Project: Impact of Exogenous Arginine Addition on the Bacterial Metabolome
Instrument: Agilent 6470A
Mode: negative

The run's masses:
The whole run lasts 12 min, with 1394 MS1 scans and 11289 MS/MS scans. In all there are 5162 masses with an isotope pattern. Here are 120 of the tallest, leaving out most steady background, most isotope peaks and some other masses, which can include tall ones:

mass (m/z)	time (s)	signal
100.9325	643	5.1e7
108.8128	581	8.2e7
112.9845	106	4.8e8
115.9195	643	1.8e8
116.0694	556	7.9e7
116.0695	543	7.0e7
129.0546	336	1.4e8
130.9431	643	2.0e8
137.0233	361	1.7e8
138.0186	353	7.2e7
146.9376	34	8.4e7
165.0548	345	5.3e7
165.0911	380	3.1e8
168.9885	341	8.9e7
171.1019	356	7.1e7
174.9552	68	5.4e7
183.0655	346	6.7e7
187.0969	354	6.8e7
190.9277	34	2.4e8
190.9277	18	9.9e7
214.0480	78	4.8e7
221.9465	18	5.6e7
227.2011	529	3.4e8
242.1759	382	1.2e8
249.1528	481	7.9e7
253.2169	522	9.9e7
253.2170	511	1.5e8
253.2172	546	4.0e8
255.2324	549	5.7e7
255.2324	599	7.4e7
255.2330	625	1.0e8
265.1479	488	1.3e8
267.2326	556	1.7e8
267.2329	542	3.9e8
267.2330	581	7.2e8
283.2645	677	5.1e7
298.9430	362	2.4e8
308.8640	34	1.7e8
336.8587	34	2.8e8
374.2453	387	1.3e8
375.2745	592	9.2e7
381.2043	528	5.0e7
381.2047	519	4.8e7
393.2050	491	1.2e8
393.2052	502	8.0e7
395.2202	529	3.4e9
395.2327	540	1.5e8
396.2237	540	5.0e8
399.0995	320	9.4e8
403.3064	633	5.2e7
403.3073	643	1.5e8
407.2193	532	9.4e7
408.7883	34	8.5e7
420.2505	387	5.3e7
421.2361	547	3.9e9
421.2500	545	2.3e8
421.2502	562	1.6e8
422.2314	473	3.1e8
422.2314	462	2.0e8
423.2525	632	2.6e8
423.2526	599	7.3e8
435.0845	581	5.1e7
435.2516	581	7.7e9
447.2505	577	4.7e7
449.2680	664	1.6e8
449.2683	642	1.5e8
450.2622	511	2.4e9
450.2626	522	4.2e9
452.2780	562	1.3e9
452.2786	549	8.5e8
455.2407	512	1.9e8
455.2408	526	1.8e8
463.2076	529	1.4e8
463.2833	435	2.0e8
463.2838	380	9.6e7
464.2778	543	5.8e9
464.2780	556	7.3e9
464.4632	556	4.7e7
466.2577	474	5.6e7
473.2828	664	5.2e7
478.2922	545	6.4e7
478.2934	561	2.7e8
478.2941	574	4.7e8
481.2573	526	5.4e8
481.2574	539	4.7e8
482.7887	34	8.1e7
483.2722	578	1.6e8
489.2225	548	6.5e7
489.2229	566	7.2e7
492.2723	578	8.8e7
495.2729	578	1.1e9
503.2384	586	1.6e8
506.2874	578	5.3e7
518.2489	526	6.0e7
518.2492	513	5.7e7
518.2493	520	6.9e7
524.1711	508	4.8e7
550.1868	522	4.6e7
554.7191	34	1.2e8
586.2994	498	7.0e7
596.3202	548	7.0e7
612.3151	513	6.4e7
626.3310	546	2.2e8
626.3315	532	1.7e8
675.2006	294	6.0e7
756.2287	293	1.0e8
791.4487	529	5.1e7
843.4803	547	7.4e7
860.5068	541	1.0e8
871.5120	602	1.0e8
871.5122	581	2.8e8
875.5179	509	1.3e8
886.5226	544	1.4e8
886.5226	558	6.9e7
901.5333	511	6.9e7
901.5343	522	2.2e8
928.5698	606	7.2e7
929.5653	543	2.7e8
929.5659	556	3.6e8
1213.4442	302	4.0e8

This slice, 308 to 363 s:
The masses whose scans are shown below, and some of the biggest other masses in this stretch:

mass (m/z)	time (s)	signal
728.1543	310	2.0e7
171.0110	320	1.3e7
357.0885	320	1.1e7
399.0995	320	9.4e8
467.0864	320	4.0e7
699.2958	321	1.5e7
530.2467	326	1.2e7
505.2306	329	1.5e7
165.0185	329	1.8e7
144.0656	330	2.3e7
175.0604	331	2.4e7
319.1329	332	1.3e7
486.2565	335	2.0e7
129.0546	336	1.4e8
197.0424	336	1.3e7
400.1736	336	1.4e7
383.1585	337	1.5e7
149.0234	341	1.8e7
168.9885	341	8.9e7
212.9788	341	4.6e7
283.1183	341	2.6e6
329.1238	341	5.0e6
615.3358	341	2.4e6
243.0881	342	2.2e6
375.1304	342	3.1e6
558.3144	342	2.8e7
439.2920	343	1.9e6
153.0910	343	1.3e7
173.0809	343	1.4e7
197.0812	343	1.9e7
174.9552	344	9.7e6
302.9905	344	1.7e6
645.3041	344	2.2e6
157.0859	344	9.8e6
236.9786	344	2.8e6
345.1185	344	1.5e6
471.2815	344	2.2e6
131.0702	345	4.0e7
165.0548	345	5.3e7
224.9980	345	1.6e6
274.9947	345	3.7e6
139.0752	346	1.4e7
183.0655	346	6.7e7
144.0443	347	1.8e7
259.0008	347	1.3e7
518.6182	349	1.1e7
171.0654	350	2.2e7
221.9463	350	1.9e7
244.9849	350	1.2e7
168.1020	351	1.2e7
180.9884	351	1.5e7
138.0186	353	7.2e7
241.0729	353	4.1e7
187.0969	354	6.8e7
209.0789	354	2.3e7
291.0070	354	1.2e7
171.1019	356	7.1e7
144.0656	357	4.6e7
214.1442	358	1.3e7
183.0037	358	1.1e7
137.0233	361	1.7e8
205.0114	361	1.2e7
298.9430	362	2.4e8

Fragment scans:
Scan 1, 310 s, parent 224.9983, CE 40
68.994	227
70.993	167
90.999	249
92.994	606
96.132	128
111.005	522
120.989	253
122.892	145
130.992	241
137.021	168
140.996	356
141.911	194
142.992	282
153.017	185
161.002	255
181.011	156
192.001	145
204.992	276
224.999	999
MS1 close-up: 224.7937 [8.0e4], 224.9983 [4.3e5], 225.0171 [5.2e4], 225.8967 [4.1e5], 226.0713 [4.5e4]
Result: Composition C5H3F6O3-; not identified further.
Annotated peaks: 224.999 precursor; 204.992 C5H2F5O3-; 161.002 C4H2F5O-; 142.992 C4F5-; 140.996 C4HF4O-; 130.992 C3F5-; 120.989 C4F3O-; 111.005 C3H2F3O-; 92.994 C3F3-; 90.999 C3HF2O-; 70.993 C3FO-; 68.994 CF3-

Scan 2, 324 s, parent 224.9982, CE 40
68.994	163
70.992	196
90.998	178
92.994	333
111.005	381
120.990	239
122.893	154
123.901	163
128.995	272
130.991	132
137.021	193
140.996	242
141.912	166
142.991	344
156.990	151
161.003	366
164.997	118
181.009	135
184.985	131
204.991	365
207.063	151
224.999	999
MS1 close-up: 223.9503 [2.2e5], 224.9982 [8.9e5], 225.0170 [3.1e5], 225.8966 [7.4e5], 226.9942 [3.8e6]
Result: Tentative composition C5H3F6O3-.
Annotated peaks: 224.999 precursor; 204.991 C5H2F5O3-; 181.009 C4H3F6O-; 164.997 C3H2F5O2-; 161.003 C4H2F5O-; 156.990 C4HF4O2-; 142.991 C4F5-; 140.996 C4HF4O-; 130.991 C3F5-; 120.990 C4F3O-; 111.005 C3H2F3O-; 70.992 C3FO-; 68.994 CF3-

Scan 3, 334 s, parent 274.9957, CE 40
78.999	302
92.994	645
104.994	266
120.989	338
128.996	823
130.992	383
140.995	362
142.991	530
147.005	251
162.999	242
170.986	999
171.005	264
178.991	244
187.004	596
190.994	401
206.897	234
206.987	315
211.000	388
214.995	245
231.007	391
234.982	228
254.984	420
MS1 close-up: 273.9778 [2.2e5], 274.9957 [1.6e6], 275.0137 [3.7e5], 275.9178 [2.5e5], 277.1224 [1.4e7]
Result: Not annotated.

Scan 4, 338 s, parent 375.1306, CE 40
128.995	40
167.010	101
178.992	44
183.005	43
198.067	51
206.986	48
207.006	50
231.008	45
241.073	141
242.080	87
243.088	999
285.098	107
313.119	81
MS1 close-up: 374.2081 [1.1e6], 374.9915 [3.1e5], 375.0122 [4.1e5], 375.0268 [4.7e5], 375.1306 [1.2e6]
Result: Composition C17H19N4O6-; not identified further.
Annotated peaks: 285.098 C14H13N4O3-; 243.088 C12H11N4O2-; 242.080 C14H12NO3-; 241.073 C12H9N4O2-; 198.067 C11H8N3O-

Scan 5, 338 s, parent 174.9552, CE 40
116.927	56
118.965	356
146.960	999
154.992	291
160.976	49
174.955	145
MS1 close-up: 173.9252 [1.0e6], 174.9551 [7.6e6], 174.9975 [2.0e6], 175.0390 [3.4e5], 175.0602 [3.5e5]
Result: Likely inorganic or metal-containing ion.

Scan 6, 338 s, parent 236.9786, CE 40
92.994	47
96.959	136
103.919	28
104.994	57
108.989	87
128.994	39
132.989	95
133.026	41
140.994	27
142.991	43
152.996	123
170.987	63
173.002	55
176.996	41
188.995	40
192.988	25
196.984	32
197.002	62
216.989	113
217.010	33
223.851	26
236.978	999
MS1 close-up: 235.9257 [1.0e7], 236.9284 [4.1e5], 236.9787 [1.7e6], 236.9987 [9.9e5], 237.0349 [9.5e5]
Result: Tentative composition C6F7O2-. Another ion of the same compound would help confirm this. The spectrum may be mixed.

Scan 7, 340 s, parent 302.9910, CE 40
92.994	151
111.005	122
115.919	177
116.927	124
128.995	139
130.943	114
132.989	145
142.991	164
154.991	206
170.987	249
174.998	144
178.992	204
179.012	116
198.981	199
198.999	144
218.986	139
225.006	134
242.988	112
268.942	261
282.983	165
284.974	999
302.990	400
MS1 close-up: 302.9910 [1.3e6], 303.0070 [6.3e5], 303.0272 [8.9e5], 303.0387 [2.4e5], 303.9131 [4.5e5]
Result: Not annotated. The spectrum may be mixed.

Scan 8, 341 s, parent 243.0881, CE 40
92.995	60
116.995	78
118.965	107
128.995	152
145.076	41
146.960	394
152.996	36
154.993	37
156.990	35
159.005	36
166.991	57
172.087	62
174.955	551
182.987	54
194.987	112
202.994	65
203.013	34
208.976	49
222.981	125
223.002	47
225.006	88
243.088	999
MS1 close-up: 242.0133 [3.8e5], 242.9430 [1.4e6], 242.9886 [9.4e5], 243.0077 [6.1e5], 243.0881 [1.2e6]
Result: Tentative composition C12H11N4O2-. Some main peaks are unassigned, so the spectrum may be mixed. The spectrum may be mixed.

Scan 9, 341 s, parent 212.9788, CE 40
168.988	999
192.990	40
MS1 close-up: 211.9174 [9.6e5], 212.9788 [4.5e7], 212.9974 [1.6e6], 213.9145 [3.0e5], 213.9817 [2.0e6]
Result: PFBA, O=C(O)C(F)(F)C(F)(F)C(F)(F)F; C4HF7O2, [M-H]-. No standard was run.
Possible structures for C4HF7O2 [M-H]- (probability): 0.94 PFBA, O=C(O)C(F)(F)C(F)(F)C(F)(F)F; 0.06 something else
Annotated peaks: 168.988 C3F7-

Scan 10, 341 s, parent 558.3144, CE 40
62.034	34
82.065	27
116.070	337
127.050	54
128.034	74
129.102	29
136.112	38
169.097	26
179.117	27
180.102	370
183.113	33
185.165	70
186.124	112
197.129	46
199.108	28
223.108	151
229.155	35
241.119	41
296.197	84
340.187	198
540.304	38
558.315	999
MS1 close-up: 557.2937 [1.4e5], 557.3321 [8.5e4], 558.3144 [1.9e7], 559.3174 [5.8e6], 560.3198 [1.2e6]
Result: Likely formula C25H45N5O9 ([M-H]-, ion C25H44N5O9-). Class: Carboxylic acids and derivatives.
Annotated peaks: 558.315 precursor; 540.304 C25H42N5O8-; 340.187 C16H26N3O5-; 296.197 C15H26N3O3-; 241.119 C11H17N2O4-; 229.155 C11H21N2O3-; 223.108 C11H15N2O3-; 199.108 C9H15N2O3-; 197.129 C10H17N2O2-; 186.124 C8H16N3O2-; 185.165 C10H21N2O-; 183.113 C9H15N2O2-; 180.102 C10H14NO2-; 179.117 C10H15N2O-; 169.097 C8H13N2O2-; 136.112 C9H14N-; 129.102 C6H13N2O-; 128.034 C5H6NO3-; 127.050 C5H7N2O2-; 116.070 C5H10NO2-; 82.065 C5H8N-

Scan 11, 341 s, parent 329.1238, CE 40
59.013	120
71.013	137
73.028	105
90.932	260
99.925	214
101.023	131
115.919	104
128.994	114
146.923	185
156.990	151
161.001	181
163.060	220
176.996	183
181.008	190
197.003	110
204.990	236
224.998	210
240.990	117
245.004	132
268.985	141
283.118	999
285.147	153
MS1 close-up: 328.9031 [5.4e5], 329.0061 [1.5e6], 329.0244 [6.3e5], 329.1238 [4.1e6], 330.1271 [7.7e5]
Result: Composition C15H21O8-; not identified further. Some main peaks are unassigned, so the spectrum may be mixed.

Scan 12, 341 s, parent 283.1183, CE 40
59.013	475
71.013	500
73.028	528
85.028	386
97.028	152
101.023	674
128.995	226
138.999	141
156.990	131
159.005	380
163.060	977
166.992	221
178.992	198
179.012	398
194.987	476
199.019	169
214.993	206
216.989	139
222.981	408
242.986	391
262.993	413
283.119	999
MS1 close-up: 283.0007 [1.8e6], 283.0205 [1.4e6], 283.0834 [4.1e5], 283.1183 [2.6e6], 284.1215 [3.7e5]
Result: Tentative composition C14H19O6-. The spectrum may be mixed.

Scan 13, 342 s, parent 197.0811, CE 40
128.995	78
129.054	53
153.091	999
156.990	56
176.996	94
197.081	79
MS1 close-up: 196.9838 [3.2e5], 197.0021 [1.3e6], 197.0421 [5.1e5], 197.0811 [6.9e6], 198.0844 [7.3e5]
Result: Likely formula C10H14O4 ([M-H]-, ion C10H13O4-).
Possible structures for C10H14O4 [M-H]- (probability): 0.22 Camphanic acid, CC12CCC(C(=O)O)(OC1=O)C2(C)C; 0.78 something else
Annotated peaks: 197.081 precursor; 153.091 C9H13O2-; 129.054 C6H9O3-

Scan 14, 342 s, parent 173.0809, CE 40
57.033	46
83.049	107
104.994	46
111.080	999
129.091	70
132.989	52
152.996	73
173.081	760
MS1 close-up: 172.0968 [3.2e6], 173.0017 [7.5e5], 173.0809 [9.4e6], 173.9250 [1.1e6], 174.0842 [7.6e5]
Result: [M-H]-, C8H14O4, O=C(O)CCCCCCC(=O)O, Suberic acid [level 2] In shorthand, FA 8:1;O2. (Fatty Acyls).
Annotated peaks: 173.081 precursor; 129.091 C7H13O2-; 111.080 C7H11O-; 83.049 C5H7O-; 57.033 C3H5O-

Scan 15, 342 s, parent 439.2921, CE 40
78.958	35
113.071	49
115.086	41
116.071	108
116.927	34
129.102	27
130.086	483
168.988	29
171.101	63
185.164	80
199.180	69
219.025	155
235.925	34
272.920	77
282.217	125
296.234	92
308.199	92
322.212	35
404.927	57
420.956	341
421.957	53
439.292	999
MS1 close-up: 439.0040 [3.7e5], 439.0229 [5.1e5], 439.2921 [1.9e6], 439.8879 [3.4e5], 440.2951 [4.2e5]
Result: Likely formula C22H40N4O5 ([M-H]-, ion C22H39N4O5-).
Annotated peaks: 439.292 precursor; 322.212 C17H28N3O3-; 296.234 C16H30N3O2-; 282.217 C15H28N3O2-; 199.180 C11H23N2O-; 185.164 C10H21N2O-; 171.101 C9H15O3-; 130.086 C6H12NO2-; 129.102 C6H13N2O-; 116.071 C5H10NO2-; 115.086 C5H11N2O-; 113.071 C5H9N2O-

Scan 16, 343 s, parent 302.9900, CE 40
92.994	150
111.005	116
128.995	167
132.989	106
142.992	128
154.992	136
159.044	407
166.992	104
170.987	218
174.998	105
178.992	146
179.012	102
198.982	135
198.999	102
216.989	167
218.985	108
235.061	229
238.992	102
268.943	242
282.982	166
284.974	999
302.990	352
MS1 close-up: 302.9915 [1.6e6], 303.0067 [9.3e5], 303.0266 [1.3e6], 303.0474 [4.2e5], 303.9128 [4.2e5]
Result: Unassigned. The spectrum may be mixed.

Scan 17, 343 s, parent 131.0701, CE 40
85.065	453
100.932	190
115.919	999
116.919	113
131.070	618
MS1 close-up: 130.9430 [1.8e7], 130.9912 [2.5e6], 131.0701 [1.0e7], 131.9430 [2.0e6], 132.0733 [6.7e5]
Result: Tentative composition C6H11O3-. The call may need more than this one scan. Some main peaks are unassigned, so the spectrum may be mixed. The spectrum may be mixed.

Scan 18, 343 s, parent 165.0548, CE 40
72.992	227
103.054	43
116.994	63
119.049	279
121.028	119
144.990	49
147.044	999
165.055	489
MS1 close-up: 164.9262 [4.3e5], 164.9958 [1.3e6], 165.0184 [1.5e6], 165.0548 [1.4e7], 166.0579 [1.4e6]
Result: Putatively 3-phenyllactic acid (C9H10O3, [M-H]-): C(O)(Cc1ccccc1)C(=O)O Could also be Tropic acid (O=C(O)C(CO)c1ccccc1).
Annotated peaks: 165.055 precursor; 147.044 C9H7O2-; 119.049 C8H7O-; 103.054 C8H7-; 72.992 C2HO3-

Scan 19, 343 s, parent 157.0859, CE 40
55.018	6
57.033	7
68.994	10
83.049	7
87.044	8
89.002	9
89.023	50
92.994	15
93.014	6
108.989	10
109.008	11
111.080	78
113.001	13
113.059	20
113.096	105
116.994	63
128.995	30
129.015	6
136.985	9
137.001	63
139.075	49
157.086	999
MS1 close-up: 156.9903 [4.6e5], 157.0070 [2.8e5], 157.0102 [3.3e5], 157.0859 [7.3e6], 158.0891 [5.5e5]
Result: Composition C8H13O3-; not identified further.
Annotated peaks: 157.086 precursor; 139.075 C8H11O2-; 113.096 C7H13O-; 113.059 C6H9O2-; 111.080 C7H11O-; 89.023 C3H5O3-; 87.044 C4H7O2-; 57.033 C3H5O-; 55.018 C3H3O-

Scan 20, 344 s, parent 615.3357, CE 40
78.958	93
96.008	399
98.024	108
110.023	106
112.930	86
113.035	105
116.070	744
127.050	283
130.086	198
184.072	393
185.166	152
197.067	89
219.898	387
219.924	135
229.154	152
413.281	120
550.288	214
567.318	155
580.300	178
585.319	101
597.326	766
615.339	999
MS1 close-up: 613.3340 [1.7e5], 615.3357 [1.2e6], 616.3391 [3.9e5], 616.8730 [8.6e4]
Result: No annotation.

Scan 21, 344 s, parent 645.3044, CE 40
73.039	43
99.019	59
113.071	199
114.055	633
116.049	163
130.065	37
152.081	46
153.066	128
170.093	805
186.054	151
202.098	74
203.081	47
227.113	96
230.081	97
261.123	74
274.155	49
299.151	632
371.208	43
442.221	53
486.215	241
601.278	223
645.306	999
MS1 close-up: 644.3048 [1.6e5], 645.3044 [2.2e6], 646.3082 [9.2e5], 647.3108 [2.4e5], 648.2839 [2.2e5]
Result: No annotation.

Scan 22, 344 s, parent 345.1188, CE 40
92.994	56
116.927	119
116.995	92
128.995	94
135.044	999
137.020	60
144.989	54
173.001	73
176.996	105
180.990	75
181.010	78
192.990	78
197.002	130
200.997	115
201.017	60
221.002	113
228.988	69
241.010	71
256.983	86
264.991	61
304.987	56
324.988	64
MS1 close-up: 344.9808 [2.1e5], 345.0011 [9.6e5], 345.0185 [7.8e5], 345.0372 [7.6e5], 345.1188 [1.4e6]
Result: Composition C15H21O9-; not identified further.
Annotated peaks: 135.044 C8H7O2-

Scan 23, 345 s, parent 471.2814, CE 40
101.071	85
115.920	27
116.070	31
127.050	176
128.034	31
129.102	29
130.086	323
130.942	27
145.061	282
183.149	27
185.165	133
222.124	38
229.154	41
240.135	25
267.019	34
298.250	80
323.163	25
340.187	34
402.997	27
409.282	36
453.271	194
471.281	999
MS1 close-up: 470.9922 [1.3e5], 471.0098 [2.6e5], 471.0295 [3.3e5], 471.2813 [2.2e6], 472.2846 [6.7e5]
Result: Likely formula C22H40N4O7 ([M-H]-, ion C22H39N4O7-).
Annotated peaks: 471.281 precursor; 453.271 C22H37N4O6-; 409.282 C21H37N4O4-; 340.187 C16H26N3O5-; 240.135 C11H18N3O3-; 229.154 C11H21N2O3-; 222.124 C11H16N3O2-; 185.165 C10H21N2O-; 183.149 C10H19N2O-; 145.061 C5H9N2O3-; 130.086 C6H12NO2-; 129.102 C6H13N2O-; 127.050 C5H7N2O2-; 116.070 C5H10NO2-; 101.071 C4H9N2O-

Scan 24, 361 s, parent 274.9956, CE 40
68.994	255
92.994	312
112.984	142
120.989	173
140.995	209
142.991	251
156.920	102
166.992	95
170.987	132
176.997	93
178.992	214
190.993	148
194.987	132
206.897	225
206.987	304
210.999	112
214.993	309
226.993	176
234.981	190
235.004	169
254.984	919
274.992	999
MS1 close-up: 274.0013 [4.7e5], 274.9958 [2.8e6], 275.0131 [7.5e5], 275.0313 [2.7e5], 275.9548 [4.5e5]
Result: Tentative composition C9H2F7O2-.
Annotated peaks: 274.992 precursor; 120.989 C4F3O-; 112.984 C2F3O2-; 92.994 C3F3-; 68.994 CF3-

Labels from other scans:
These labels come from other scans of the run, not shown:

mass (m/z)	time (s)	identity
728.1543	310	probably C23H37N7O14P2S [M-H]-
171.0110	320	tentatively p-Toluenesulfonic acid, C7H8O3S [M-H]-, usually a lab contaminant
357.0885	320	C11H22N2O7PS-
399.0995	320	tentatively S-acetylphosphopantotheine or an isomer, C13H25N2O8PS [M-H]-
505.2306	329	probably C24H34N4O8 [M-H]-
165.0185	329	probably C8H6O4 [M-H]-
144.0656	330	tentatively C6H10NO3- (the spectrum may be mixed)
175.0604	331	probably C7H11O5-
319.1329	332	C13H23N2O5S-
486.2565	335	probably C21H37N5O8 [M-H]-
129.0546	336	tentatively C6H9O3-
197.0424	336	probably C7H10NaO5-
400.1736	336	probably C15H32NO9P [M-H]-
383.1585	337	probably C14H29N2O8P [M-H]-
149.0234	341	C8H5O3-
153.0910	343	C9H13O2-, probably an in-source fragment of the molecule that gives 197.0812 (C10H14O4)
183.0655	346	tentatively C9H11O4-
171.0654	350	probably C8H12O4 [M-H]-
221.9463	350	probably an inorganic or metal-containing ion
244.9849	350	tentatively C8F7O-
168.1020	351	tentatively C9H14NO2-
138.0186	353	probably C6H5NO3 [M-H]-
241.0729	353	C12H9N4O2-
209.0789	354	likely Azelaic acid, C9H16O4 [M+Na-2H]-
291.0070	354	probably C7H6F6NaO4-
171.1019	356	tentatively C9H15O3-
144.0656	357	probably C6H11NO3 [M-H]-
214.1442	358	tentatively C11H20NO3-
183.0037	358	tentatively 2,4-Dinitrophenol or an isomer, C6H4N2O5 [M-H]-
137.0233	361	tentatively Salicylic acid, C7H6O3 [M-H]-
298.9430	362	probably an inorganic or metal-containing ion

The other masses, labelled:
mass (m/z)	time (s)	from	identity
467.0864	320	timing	probably [M-H+HCOONa]- of the molecule that gives 399.0995 (tentatively S-acetylphosphopantotheine or an isomer)
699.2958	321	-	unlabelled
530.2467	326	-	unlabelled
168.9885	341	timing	probably an in-source fragment of the molecule that gives 212.9788 (PFBA), usually a lab contaminant
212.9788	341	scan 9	PFBA, C4HF7O2 [M-H]-, usually a lab contaminant
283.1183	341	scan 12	tentatively C14H19O6- (the spectrum may be mixed)
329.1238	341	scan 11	probably C15H21O8- (the spectrum may be mixed)
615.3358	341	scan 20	unlabelled
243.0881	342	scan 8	tentatively C12H11N4O2- (the spectrum may be mixed)
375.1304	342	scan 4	C17H19N4O6-
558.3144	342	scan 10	probably C25H45N5O9 [M-H]-
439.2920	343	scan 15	probably C22H40N4O5 [M-H]-
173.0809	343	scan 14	putatively Suberic acid, C8H14O4 [M-H]-
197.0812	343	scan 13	probably C10H14O4 [M-H]-
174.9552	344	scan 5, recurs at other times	probably an inorganic or metal-containing ion (perhaps background, or a peak's tail)
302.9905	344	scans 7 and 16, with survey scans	probably an isotope peak of 300.9910
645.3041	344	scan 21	unlabelled
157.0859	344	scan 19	C8H13O3-
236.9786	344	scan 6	tentatively C6F7O2- (the spectrum may be mixed)
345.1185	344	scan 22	C15H21O9-
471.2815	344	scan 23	probably C22H40N4O7 [M-H]-
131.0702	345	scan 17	tentatively C6H11O3- (the spectrum may be mixed)
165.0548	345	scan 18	putatively 3-phenyllactic acid or an isomer, C9H10O3 [M-H]-
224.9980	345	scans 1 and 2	C5H3F6O3-
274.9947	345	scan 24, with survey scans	probably an isotope peak of 272.9966, and not the ion that its scan alone suggests
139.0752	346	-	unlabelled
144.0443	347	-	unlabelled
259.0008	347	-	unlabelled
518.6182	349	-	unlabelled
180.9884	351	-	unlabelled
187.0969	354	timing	probably [M-H]- of the molecule that gives 209.0789 (likely Azelaic acid)
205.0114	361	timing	probably [M-H+HCOONa]- of the molecule that gives 137.0233 (tentatively Salicylic acid)

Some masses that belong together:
- At 320 s, 2 masses probably come from one molecule, tentatively S-acetylphosphopantotheine or an isomer (C13H25N2O8PS): 399.0995 [M-H]- and 467.0864 [M-H+HCOONa]-.
- At 341 s, 2 masses probably come from one molecule, PFBA (C4HF7O2), usually a lab contaminant: 212.9788 [M-H]- and 168.9885 fragment.
- At 343 s, 2 masses probably come from one molecule, C10H14O4: 197.0812 [M-H]- and 153.0910 fragment.
- At 354 s, 2 masses probably come from one molecule, likely Azelaic acid (C9H16O4): 209.0789 [M+Na-2H]- and 187.0969 [M-H]-.
- At 361 s, 2 masses probably come from one molecule, tentatively Salicylic acid (C7H6O3): 137.0233 [M-H]- and 205.0114 [M-H+HCOONa]-.